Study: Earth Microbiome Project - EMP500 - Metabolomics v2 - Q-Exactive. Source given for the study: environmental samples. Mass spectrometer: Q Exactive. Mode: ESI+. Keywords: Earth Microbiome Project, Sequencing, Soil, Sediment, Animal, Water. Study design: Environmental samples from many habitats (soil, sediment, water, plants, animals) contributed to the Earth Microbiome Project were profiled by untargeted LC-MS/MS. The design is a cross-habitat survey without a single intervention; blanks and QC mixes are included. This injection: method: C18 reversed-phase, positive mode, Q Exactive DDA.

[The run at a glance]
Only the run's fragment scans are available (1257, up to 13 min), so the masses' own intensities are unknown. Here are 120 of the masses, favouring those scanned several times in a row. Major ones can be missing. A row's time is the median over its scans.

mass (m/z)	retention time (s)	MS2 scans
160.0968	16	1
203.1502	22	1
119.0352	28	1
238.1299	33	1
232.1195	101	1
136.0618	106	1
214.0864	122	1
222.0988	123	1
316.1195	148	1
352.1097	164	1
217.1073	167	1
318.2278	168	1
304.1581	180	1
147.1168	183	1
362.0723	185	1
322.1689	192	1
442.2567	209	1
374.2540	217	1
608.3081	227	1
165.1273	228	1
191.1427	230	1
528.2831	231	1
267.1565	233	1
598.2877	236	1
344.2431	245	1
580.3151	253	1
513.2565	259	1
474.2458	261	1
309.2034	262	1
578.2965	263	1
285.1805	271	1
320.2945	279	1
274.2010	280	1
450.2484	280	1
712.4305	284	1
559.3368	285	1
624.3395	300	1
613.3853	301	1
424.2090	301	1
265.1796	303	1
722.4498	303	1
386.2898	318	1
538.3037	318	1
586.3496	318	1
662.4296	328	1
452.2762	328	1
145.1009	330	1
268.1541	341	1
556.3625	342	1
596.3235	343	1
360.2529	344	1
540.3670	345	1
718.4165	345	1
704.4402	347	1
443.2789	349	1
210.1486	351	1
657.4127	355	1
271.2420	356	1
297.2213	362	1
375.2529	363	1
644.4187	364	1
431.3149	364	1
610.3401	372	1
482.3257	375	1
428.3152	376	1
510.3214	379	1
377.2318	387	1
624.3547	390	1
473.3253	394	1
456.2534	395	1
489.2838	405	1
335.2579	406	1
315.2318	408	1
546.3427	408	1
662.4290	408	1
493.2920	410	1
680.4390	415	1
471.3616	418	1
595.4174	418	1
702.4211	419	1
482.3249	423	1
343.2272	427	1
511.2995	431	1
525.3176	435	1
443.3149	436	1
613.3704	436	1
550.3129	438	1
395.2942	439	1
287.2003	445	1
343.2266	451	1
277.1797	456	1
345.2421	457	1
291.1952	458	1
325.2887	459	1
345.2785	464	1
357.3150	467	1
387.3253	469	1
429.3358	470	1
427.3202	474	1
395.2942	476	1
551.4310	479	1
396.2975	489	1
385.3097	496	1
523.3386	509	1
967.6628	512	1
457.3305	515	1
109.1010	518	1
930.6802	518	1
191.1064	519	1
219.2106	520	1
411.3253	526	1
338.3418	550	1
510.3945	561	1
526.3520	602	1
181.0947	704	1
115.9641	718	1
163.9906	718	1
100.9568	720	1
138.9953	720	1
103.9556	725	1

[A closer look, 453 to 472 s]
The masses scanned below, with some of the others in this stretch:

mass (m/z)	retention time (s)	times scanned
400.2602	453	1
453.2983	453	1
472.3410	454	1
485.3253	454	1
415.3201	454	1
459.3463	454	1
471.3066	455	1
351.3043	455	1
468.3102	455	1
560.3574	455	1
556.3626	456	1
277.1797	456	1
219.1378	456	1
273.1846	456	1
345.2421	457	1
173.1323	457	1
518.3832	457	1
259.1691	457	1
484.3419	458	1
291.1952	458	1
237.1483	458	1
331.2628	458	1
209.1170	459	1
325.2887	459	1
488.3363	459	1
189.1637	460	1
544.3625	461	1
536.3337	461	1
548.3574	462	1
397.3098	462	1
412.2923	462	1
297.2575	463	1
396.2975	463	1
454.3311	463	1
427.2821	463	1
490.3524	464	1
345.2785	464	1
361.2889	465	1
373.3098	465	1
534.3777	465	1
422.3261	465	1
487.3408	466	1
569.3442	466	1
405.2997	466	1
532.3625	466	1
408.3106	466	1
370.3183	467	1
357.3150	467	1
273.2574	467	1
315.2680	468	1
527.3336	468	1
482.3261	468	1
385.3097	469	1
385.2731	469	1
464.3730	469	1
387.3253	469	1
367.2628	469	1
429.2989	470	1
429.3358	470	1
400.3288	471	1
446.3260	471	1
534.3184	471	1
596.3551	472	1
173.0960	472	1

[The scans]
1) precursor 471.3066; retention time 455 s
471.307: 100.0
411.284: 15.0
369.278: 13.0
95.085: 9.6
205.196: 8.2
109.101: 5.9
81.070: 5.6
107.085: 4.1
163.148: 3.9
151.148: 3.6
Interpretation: Low-mass fragments fit 163.148 C12H19+, 151.148 C11H19+, 109.101 C8H13+, 107.085 C8H11+, 95.085 C7H11+, 81.070 C6H9+. Formula: undetermined. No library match.

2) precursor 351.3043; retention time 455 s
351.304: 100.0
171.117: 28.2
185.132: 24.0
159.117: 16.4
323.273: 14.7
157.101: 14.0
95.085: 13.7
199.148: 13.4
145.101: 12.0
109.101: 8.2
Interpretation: Best ion formula, uncertain: C26H39+.
Assigned peaks: 95.085 = C7H11+ | 109.101 = C8H13+ | 145.101 = C11H13+ | 157.101 = C12H13+ | 159.117 = C12H15+ | 171.117 = C13H15+ | 185.132 = C14H17+ | 199.148 = C15H19+ | 323.273 = C24H35+ loss of C2H4 | 351.304 = precursor

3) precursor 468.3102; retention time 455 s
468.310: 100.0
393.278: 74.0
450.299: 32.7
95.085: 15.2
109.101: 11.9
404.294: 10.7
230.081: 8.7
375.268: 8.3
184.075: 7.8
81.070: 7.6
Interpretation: The ion is C29H42NO4+.
Assigned peaks: 81.070 = C6H9+ | 95.085 = C7H11+ | 109.101 = C8H13+ | 184.075 = C12H10NO+ | 230.081 = C13H12NO3+ | 375.268 = C27H35O+ loss of C2H7NO3 | 393.278 = C27H37O2+ loss of C2H5NO2 | 404.294 = C28H38NO+ loss of CH2O2 + H2O | 450.299 = C29H40NO3+ loss of H2O | 468.310 = precursor

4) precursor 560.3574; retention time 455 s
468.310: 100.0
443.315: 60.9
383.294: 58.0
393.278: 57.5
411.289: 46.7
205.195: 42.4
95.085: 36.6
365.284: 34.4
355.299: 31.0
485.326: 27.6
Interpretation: Likely formula C32H49NO7 ([M+H]+, ion C32H50NO7+).
Assigned peaks: 95.085 = C7H11+ | 205.195 = C15H25+ | 355.299 = C25H39O+ | 365.284 = C26H37O+ | 383.294 = C26H39O2+ | 393.278 = C27H37O2+ | 411.289 = C27H39O3+ | 443.315 = C28H43O4+ | 468.310 = C29H42NO4+ loss of C3H8O3 | 485.326 = C30H45O5+ loss of C2H5NO2

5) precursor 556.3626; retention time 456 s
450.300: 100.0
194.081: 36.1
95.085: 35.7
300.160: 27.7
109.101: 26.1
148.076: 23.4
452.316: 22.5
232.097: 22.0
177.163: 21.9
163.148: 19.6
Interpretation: Best ion formula, uncertain: C33H50NO6+.
Assigned peaks: 95.085 = C7H11+ | 109.101 = C8H13+ | 148.076 = C9H10NO+ | 163.148 = C12H19+ | 177.163 = C13H21+ | 194.081 = C10H12NO3+ | 232.097 = C13H14NO3+ | 300.160 = C18H22NO3+ | 450.300 = C29H40NO3+ | 452.316 = C29H42NO3+

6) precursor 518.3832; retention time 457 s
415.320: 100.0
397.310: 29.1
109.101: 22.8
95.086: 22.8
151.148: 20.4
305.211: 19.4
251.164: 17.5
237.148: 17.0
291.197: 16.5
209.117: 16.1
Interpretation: The ion is C31H52NO5+.
Assigned peaks: 95.086 = C7H11+ | 109.101 = C8H13+ | 151.148 = C11H19+ | 209.117 = C12H17O3+ | 237.148 = C14H21O3+ | 251.164 = C15H23O3+ | 291.197 = C18H27O3+ | 305.211 = C19H29O3+ | 397.310 = C27H41O2+ | 415.320 = C27H43O3+

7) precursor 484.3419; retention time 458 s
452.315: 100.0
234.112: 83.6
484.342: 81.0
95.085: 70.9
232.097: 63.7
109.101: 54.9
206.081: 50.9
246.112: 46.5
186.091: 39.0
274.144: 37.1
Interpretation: The ion is C30H46NO4+.
Assigned peaks: 95.085 = C7H11+ | 109.101 = C8H13+ | 186.091 = C12H12NO+ | 206.081 = C11H12NO3+ | 232.097 = C13H14NO3+ | 234.112 = C13H16NO3+ | 246.112 = C14H16NO3+ | 274.144 = C16H20NO3+ | 452.315 = C29H42NO3+ loss of CH4O | 484.342 = precursor

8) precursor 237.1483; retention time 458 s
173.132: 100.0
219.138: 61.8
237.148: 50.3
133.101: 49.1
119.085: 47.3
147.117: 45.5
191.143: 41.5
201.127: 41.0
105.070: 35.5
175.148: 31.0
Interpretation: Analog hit: Damsin | C=C1C(=O)OC2C1CCC(C)C1CCC(=O)C12C | [M+H]+ | delta -12.0000 | -C. So [M+H]+ of C14H20O3. Treat the relationship as a lead only.
Assigned peaks: 105.070 = C8H9+ | 119.085 = C9H11+ | 147.117 = C11H15+ loss of C3H6O3 | 173.132 = C13H17+ loss of CH2O2 + H2O | 175.148 = C13H19+ loss of CH2O3 | 191.143 = C13H19O+ loss of CH2O2 | 201.127 = C14H17O+ loss of 2 H2O | 219.138 = C14H19O2+ loss of H2O | 237.148 = precursor

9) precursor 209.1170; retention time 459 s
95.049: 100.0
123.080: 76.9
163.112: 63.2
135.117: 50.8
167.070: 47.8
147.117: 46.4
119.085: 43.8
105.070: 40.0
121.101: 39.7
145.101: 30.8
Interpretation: The ion is C12H17O3+.
Assigned peaks: 95.049 = C6H7O+ | 105.070 = C8H9+ | 119.085 = C9H11+ loss of C3H6O3 | 123.080 = C8H11O+ loss of C4H6O2 | 145.101 = C11H13+ loss of CH2O2 + H2O | 147.117 = C11H15+ loss of CH2O3 | 163.112 = C11H15O+ loss of CH2O2 | 167.070 = C9H11O3+ loss of C3H6

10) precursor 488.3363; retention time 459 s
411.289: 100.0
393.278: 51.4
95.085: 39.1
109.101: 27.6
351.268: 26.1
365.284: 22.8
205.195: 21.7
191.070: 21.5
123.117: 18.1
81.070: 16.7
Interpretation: The ion is C29H46NO5+.
Assigned peaks: 81.070 = C6H9+ | 95.085 = C7H11+ | 109.101 = C8H13+ | 191.070 = C11H11O3+ | 205.195 = C15H25+ | 351.268 = C25H35O+ | 365.284 = C26H37O+ | 393.278 = C27H37O2+ | 411.289 = C27H39O3+ loss of C2H7NO2

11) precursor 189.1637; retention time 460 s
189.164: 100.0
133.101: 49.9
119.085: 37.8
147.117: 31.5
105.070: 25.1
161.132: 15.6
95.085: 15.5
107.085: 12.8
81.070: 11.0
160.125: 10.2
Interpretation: The ion is C14H21+.
Assigned peaks: 81.070 = C6H9+ | 95.085 = C7H11+ loss of C7H10 | 105.070 = C8H9+ loss of C6H12 | 107.085 = C8H11+ loss of C6H10 | 119.085 = C9H11+ loss of C5H10 | 147.117 = C11H15+ loss of C3H6 | 160.125 = C12H16+• | 161.132 = C12H17+ loss of C2H4 | 189.164 = precursor

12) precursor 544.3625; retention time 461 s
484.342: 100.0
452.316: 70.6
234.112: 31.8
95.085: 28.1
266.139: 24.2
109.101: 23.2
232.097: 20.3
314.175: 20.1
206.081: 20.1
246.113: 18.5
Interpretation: Likely formula C32H49NO6 ([M+H]+, ion C32H50NO6+).
Assigned peaks: 95.085 = C7H11+ | 109.101 = C8H13+ | 206.081 = C11H12NO3+ | 232.097 = C13H14NO3+ | 234.112 = C13H16NO3+ | 246.113 = C14H16NO3+ | 266.139 = C14H20NO4+ | 314.175 = C19H24NO3+ | 452.316 = C29H42NO3+ loss of C3H8O3 | 484.342 = C30H46NO4+ loss of C2H4O2

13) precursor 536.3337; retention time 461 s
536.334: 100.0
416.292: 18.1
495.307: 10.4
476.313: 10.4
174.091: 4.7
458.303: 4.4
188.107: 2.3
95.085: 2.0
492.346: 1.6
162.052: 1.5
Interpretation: Likely formula C31H47NO5 ([M+Na]+, ion C31H47NNaO5+).
Assigned peaks: 95.085 = C7H11+ | 162.052 = C7H9NNaO2+ | 174.091 = C11H12NO+ | 188.107 = C12H14NO+ | 416.292 = C27H39NNaO+ | 458.303 = C29H41NNaO2+ loss of C2H6O3 | 476.313 = C29H43NNaO3+ loss of C2H4O2 | 492.346 = C30H47NNaO3+ loss of CO2 | 495.307 = C29H44NaO5+ loss of C2H3N | 536.334 = precursor
Candidates for C31H47NO5 [M+Na]+, with the chance of each: CCC1(C)CCCC2(C)C1CCC1(C)C2CC(OC(C)=O)C2(C)C3=C(C(C)NC3=O)C(OC(C)=O)CC12 (in silico), p=0.12 | other, p=0.88

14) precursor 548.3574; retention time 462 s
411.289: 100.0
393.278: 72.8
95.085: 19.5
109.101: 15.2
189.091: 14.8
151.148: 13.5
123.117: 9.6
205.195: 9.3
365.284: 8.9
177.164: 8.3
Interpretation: Likely formula C31H46O7 ([M+NH4]+, ion C31H50NO7+).
Assigned peaks: 95.085 = C7H11+ | 109.101 = C8H13+ | 151.148 = C11H19+ | 177.164 = C13H21+ | 189.091 = C12H13O2+ | 205.195 = C15H25+ | 365.284 = C26H37O+ | 411.289 = C27H39O3+

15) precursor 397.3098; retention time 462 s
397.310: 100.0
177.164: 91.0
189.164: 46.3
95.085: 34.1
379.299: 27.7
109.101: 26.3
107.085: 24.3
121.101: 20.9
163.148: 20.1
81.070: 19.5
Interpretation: The ion is C27H41O2+.
Assigned peaks: 81.070 = C6H9+ | 95.085 = C7H11+ | 107.085 = C8H11+ | 109.101 = C8H13+ | 163.148 = C12H19+ | 177.164 = C13H21+ | 189.164 = C14H21+ | 379.299 = C27H39O+ loss of H2O | 397.310 = precursor

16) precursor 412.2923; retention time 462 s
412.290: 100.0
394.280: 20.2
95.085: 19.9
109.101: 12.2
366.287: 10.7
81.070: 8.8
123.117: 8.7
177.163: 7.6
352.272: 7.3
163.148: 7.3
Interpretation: Best ion formula, uncertain: C27H39O3+. The selected precursor is its M+1 isotope peak.

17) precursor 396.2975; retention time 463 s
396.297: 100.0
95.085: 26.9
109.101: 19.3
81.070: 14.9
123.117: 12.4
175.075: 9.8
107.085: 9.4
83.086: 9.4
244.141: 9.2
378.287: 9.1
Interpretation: Best ion formula, uncertain: C27H39O2+. The selected precursor is its M+1 isotope peak.

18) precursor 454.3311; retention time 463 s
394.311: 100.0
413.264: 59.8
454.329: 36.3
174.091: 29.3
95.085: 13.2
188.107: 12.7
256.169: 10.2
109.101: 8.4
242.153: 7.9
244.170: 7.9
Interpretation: The ion is C29H44NO3+.
Assigned peaks: 95.085 = C7H11+ | 109.101 = C8H13+ | 174.091 = C11H12NO+ | 188.107 = C12H14NO+ | 242.153 = C16H20NO+ | 244.170 = C16H22NO+ | 256.169 = C17H22NO+ | 394.311 = C27H40NO+ loss of C2H4O2 | 454.329 = precursor

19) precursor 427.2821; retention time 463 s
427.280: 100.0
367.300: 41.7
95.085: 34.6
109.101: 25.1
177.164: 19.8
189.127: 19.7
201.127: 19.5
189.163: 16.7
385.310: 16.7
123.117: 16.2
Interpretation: The ion is C25H40NaO4+. Another ion of the same compound would help confirm this.
Assigned peaks: 95.085 = C7H11+ | 109.101 = C8H13+ | 177.164 = C13H21+ | 189.127 = C13H17O+ | 189.163 = C14H21+ | 201.127 = C14H17O+ | 427.280 = precursor

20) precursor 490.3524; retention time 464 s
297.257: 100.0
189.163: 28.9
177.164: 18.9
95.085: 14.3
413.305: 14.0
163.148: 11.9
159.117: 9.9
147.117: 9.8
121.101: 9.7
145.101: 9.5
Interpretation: The ion is C29H48NO5+.
Assigned peaks: 95.085 = C7H11+ | 145.101 = C11H13+ | 147.117 = C11H15+ | 159.117 = C12H15+ | 163.148 = C12H19+ | 177.164 = C13H21+ | 189.163 = C14H21+ | 297.257 = C22H33+ | 413.305 = C27H41O3+ loss of C2H7NO2

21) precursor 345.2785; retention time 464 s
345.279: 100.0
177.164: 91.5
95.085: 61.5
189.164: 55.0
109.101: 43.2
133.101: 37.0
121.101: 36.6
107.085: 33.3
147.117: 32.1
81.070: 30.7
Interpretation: The ion is C23H37O2+.
Assigned peaks: 81.070 = C6H9+ | 95.085 = C7H11+ | 107.085 = C8H11+ | 109.101 = C8H13+ | 147.117 = C11H15+ | 177.164 = C13H21+ | 189.164 = C14H21+ | 345.279 = precursor

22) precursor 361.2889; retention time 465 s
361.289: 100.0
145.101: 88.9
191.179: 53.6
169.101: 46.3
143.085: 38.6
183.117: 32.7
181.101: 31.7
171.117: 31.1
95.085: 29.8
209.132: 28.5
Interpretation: Tentative formulas, best first: C27H37+ 0.89. Assuming C27H37+: fragment formulas: 209.132 C16H17+, 191.179 C14H23+, 183.117 C14H15+, 181.101 C14H13+, 171.117 C13H15+, 169.101 C13H13+, 145.101 C11H13+, 143.085 C11H11+, 95.085 C7H11+. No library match.

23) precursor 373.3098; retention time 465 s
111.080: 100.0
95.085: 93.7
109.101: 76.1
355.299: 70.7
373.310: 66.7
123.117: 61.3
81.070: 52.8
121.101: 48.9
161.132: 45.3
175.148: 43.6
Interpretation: The ion is C25H41O2+.
Assigned peaks: 81.070 = C6H9+ | 95.085 = C7H11+ | 109.101 = C8H13+ | 111.080 = C7H11O+ | 161.132 = C12H17+ | 175.148 = C13H19+ | 355.299 = C25H39O+ loss of H2O | 373.310 = precursor

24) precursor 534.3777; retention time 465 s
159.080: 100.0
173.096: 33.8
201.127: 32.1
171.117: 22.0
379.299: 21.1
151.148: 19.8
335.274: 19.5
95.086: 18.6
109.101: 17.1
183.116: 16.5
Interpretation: Likely formula C31H48O6 ([M+NH4]+, ion C31H52NO6+).
Assigned peaks: 95.086 = C7H11+ | 109.101 = C8H13+ | 151.148 = C11H19+ | 159.080 = C11H11O+ | 171.117 = C13H15+ | 173.096 = C12H13O+ | 183.116 = C14H15+ | 201.127 = C14H17O+

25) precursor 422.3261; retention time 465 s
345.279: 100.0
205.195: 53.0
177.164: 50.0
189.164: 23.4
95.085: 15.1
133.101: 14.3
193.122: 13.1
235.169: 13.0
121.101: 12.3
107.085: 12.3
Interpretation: The ion is C25H44NO4+.
Assigned peaks: 95.085 = C7H11+ | 107.085 = C8H11+ | 177.164 = C13H21+ | 189.164 = C14H21+ | 193.122 = C12H17O2+ | 205.195 = C15H25+ | 235.169 = C15H23O2+ | 345.279 = C23H37O2+ loss of C2H7NO2

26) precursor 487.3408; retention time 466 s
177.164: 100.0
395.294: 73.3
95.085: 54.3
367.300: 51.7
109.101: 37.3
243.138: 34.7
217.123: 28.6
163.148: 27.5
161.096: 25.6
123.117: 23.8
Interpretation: Likely formula C30H46O5 ([M+H]+, ion C30H47O5+).
Assigned peaks: 95.085 = C7H11+ | 109.101 = C8H13+ | 161.096 = C11H13O+ | 163.148 = C12H19+ | 177.164 = C13H21+ | 217.123 = C14H17O2+ | 243.138 = C16H19O2+ | 367.300 = C26H39O+ | 395.294 = C27H39O2+ loss of C3H8O3

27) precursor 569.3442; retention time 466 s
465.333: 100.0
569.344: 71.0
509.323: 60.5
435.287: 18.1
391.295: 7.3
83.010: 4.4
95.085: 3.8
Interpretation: Likely formula C32H50O7 ([M+Na]+, ion C32H50NaO7+).
Assigned peaks: 83.010 = C2H4NaO2+ | 465.333 = C29H46NaO3+ | 509.323 = C30H46NaO5+ loss of C2H4O2 | 569.344 = precursor

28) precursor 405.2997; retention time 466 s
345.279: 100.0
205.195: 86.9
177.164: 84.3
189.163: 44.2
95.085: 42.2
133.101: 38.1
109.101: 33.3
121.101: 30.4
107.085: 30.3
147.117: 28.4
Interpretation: The ion is C25H41O4+.
Assigned peaks: 95.085 = C7H11+ | 107.085 = C8H11+ | 109.101 = C8H13+ | 147.117 = C11H15+ | 177.164 = C13H21+ | 189.163 = C14H21+ | 205.195 = C15H25+ | 345.279 = C23H37O2+ loss of C2H4O2

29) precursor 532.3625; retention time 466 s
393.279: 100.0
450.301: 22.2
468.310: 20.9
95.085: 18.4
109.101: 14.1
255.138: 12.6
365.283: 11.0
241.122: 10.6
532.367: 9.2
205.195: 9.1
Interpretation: Low-mass fragments fit 109.101 C8H13+, 95.085 C7H11+. Formula: undetermined. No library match.

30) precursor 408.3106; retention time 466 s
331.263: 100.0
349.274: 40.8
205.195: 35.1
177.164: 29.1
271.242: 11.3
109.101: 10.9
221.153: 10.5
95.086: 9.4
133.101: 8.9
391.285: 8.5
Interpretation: Likely formula C24H38O4 ([M+NH4]+, ion C24H42NO4+).
Assigned peaks: 95.086 = C7H11+ | 109.101 = C8H13+ | 177.164 = C13H21+ | 205.195 = C15H25+ | 221.153 = C14H21O2+ | 271.242 = C20H31+ | 331.263 = C22H35O2+ loss of C2H7NO2 | 349.274 = C22H37O3+ loss of C2H5NO | 391.285 = C24H39O4+ loss of NH3

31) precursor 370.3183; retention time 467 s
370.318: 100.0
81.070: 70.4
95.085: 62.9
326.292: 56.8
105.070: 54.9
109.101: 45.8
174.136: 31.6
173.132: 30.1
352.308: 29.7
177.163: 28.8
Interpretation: Best ion formula, uncertain: C26H41O+. The selected precursor is its M+1 isotope peak.

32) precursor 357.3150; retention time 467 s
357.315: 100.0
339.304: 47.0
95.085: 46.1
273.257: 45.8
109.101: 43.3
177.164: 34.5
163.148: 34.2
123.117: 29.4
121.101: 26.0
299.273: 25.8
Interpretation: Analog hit: 24(S)-hydroxycholesterol | CC(C)C(O)CCC(C)C1CCC2C3CC=C4CC(O)CCC4(C)C3CCC12C | [M+H-H2O]+ | delta -28.0313 | -C2H4. Ion formula C25H41O+. The formula is firmer than the structure.
Assigned peaks: 95.085 = C7H11+ | 109.101 = C8H13+ | 163.148 = C12H19+ | 177.164 = C13H21+ | 299.273 = C22H35+ loss of C3H6O | 339.304 = C25H39+ loss of H2O | 357.315 = precursor

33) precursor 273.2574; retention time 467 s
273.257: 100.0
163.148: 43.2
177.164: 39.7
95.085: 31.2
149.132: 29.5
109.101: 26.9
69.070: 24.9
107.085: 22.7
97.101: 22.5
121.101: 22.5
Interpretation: The ion is C20H33+.
Assigned peaks: 69.070 = C5H9+ | 95.085 = C7H11+ | 97.101 = C7H13+ | 107.085 = C8H11+ | 109.101 = C8H13+ | 149.132 = C11H17+ | 163.148 = C12H19+ | 177.164 = C13H21+ loss of C7H12 | 273.257 = precursor

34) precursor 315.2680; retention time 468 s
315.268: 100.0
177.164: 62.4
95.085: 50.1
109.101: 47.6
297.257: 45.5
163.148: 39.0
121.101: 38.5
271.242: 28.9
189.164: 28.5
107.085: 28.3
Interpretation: The ion is C22H35O+.
Assigned peaks: 95.085 = C7H11+ | 107.085 = C8H11+ | 109.101 = C8H13+ | 163.148 = C12H19+ | 177.164 = C13H21+ | 189.164 = C14H21+ | 271.242 = C20H31+ loss of C2H4O | 297.257 = C22H33+ loss of H2O | 315.268 = precursor
Candidates, with the chance of each: Ganaxolone, CC(=O)C1CCC2C3CCC4CC(C)(O)CCC4(C)C3CCC12C as [M+H-H2O]+, p=0.22 | CC(=O)C1CCC2C3CC=C4CC(C)CCC4(C)C3CCC12C as [M+H]+, p=0.19 | CC(=O)C1CCC2C1(C)CCC1C3(C)CCC(O)CC3CCC12C as [M+H-H2O]+, p=0.07 | CC=C1CCC2C3CCC4CC(C)(O)CCC4(C)C3CC(O)C12C as [M+H-H2O]+, p=0.07 | CC(CO)C1CCC2C3CC=C4CC(O)CCC4(C)C3CCC12C as [M+H-H2O]+, p=0.07 | other, p=0.38

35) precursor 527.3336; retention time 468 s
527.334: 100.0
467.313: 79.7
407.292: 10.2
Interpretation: The ion is C30H48NaO6+.
Assigned peaks: 467.313 = C28H44NaO4+ loss of C2H4O2 | 527.334 = precursor
Candidates for C30H48O6 [M+Na]+, with the chance of each: Anicequol, CC(=O)OC1CC2C3C(O)C(=O)C4CC(O)CCC4(C)C3C(O)CC2(C)C1C(C)C=CC(C)C(C)C, p=0.06 | CCOC(=O)CCC(C)C1CCC2C3CC(OC(C)=O)C4CC(OC(C)=O)CCC4(C)C3CCC12C, p=0.04 | Epihippuristanol 3-Acetate, CC(=O)OC1CCC2(C)C(CCC3C4CC5OC6(CC(C)C(C)(C)O6)C(C)(O)C5C4(C)CC(O)C32)C1, p=0.03 | other, p=0.87

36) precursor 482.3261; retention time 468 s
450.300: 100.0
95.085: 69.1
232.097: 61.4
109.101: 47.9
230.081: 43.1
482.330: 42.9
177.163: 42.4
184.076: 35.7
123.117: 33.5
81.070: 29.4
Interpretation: Precursor loses CH4O to 450.300. Tentative formulas, best first: C30H44NO4+ 0.89. If right, neutral C30H43NO4, [M+H]+. Assuming C30H44NO4+: fragments: 450.300 C29H40NO3+, 232.097 C13H14NO3+, 230.081 C13H12NO3+, 184.076 C12H10NO+, 177.163 C13H21+, 109.101 C8H13+, 95.085 C7H11+, 81.070 C6H9+. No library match.

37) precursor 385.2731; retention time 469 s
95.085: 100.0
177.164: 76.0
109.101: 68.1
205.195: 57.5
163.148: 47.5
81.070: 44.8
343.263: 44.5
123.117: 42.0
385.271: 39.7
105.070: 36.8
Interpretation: The ion is C25H37O3+.
Assigned peaks: 81.070 = C6H9+ | 95.085 = C7H11+ | 105.070 = C8H9+ | 109.101 = C8H13+ | 163.148 = C12H19+ | 177.164 = C13H21+ | 205.195 = C15H25+ | 343.263 = C23H35O2+ loss of C2H2O | 385.271 = precursor

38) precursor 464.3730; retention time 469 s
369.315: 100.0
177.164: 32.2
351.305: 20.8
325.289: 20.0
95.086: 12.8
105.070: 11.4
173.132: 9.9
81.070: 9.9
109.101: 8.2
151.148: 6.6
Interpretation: [M+NH4]+ of C28H46O4; a weak lead is CCC1(C)CCCC2(C)C1CCC1(C)C3CC(O)C(C(C)=O)CC3(C)C(OC(C)=O)CC21 or something close to it.
Assigned peaks: 81.070 = C6H9+ | 95.086 = C7H11+ | 105.070 = C8H9+ | 109.101 = C8H13+ | 151.148 = C11H19+ | 173.132 = C13H17+ | 177.164 = C13H21+ | 351.305 = C26H39+ | 369.315 = C26H41O+
Candidates for C28H46O4 [M+NH4]+, with the chance of each: CCC1(C)CCCC2(C)C1CCC1(C)C3CC(O)C(C(C)=O)CC3(C)C(OC(C)=O)CC21, p=0.26 | other, p=0.74

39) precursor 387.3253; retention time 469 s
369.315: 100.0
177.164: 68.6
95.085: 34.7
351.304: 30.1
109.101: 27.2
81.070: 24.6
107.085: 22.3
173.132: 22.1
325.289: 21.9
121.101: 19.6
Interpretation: The ion is C26H43O2+.
Assigned peaks: 81.070 = C6H9+ | 95.085 = C7H11+ | 107.085 = C8H11+ | 109.101 = C8H13+ | 173.132 = C13H17+ | 177.164 = C13H21+ | 325.289 = C24H37+ loss of C2H6O2 | 351.304 = C26H39+ loss of 2 H2O | 369.315 = C26H41O+ loss of H2O

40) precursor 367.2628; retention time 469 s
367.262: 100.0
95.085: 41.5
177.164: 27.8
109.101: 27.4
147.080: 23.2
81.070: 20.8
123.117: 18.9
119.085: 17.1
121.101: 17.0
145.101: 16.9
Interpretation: Best ion formula, uncertain: C25H35O2+.
Assigned peaks: 81.070 = C6H9+ | 95.085 = C7H11+ | 109.101 = C8H13+ | 119.085 = C9H11+ | 145.101 = C11H13+ | 147.080 = C10H11O+ | 177.164 = C13H21+ | 367.262 = precursor

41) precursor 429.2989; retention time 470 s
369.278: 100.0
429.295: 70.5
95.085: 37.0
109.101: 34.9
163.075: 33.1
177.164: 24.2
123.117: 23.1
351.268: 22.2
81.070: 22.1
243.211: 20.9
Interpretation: Precursor loses C2H4O2 to 369.278. Tentative formulas, best first: C27H41O4+ 0.84; C25H42NaO4+ 0.13. Assuming C27H41O4+: fragment formulas: 369.278 C25H37O2+, 351.268 C25H35O+, 243.211 C18H27+, 177.164 C13H21+, 163.075 C10H11O2+, 109.101 C8H13+, 95.085 C7H11+, 81.070 C6H9+. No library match.

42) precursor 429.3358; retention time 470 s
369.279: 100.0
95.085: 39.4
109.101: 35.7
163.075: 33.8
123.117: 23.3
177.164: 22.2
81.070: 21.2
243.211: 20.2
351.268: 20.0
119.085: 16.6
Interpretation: The ion is C28H45O3+.
Assigned peaks: 81.070 = C6H9+ | 95.085 = C7H11+ | 109.101 = C8H13+ | 119.085 = C9H11+ | 163.075 = C10H11O2+ | 177.164 = C13H21+ | 243.211 = C18H27+ | 351.268 = C25H35O+ | 369.279 = C25H37O2+ loss of C3H8O

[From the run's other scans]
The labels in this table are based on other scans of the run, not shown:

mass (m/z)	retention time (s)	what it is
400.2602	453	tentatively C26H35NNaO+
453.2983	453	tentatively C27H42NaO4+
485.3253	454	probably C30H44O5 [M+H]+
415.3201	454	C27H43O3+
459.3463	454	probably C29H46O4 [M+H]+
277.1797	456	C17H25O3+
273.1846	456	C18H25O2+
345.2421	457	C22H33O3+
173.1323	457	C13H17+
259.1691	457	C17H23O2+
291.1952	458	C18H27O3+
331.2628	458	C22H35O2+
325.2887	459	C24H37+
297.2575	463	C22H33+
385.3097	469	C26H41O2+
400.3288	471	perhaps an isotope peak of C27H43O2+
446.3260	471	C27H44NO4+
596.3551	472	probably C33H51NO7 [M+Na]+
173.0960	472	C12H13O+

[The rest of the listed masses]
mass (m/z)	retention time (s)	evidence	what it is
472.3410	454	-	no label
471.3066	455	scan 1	no label
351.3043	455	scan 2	tentatively C26H39+
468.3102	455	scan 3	C29H42NO4+
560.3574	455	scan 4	probably C32H49NO7 [M+H]+
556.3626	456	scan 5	tentatively C33H50NO6+
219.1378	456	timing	probably [M+H-H2O]+ of the molecule that gives 237.1483 (C14H20O3)
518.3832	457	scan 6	C31H52NO5+
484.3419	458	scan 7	C30H46NO4+
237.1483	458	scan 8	probably C14H20O3 [M+H]+
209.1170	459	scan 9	C12H17O3+
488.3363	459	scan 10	C29H46NO5+
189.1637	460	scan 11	C14H21+
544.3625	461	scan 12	probably C32H49NO6 [M+H]+
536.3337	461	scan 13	probably C31H47NO5 [M+Na]+
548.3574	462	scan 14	probably C31H46O7 [M+NH4]+
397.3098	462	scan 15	C27H41O2+
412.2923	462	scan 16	perhaps an isotope peak of C27H39O3+
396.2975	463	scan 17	perhaps an isotope peak of C27H39O2+
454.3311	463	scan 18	C29H44NO3+
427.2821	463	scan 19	probably C25H40NaO4+
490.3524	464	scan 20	C29H48NO5+
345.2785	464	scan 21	C23H37O2+
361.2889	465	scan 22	no label
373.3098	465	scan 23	C25H41O2+
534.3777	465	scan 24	probably C31H48O6 [M+NH4]+
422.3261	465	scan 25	C25H44NO4+
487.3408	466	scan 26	probably C30H46O5 [M+H]+
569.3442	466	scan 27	probably C32H50O7 [M+Na]+
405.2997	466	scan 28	C25H41O4+
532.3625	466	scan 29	no label
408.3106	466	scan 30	probably C24H38O4 [M+NH4]+
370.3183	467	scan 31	perhaps an isotope peak of C26H41O+
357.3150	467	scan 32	C25H41O+
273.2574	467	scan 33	C20H33+
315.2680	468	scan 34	C22H35O+
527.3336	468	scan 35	C30H48NaO6+
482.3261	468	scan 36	no label
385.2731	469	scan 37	C25H37O3+
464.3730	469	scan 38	tentatively CCC1(C)CCCC2(C)C1CCC1(C)C3CC(O)C(C(C)=O)CC3(C)C(OC(C)=O)CC21 or an isomer, C28H46O4 [M+NH4]+
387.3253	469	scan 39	C26H43O2+
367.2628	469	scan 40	tentatively C25H35O2+
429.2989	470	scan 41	no label
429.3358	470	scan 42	C28H45O3+
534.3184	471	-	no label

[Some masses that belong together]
- At 458 s, 2 masses probably come from one molecule, C14H20O3: 237.1483 [M+H]+ and 219.1378 [M+H-H2O]+.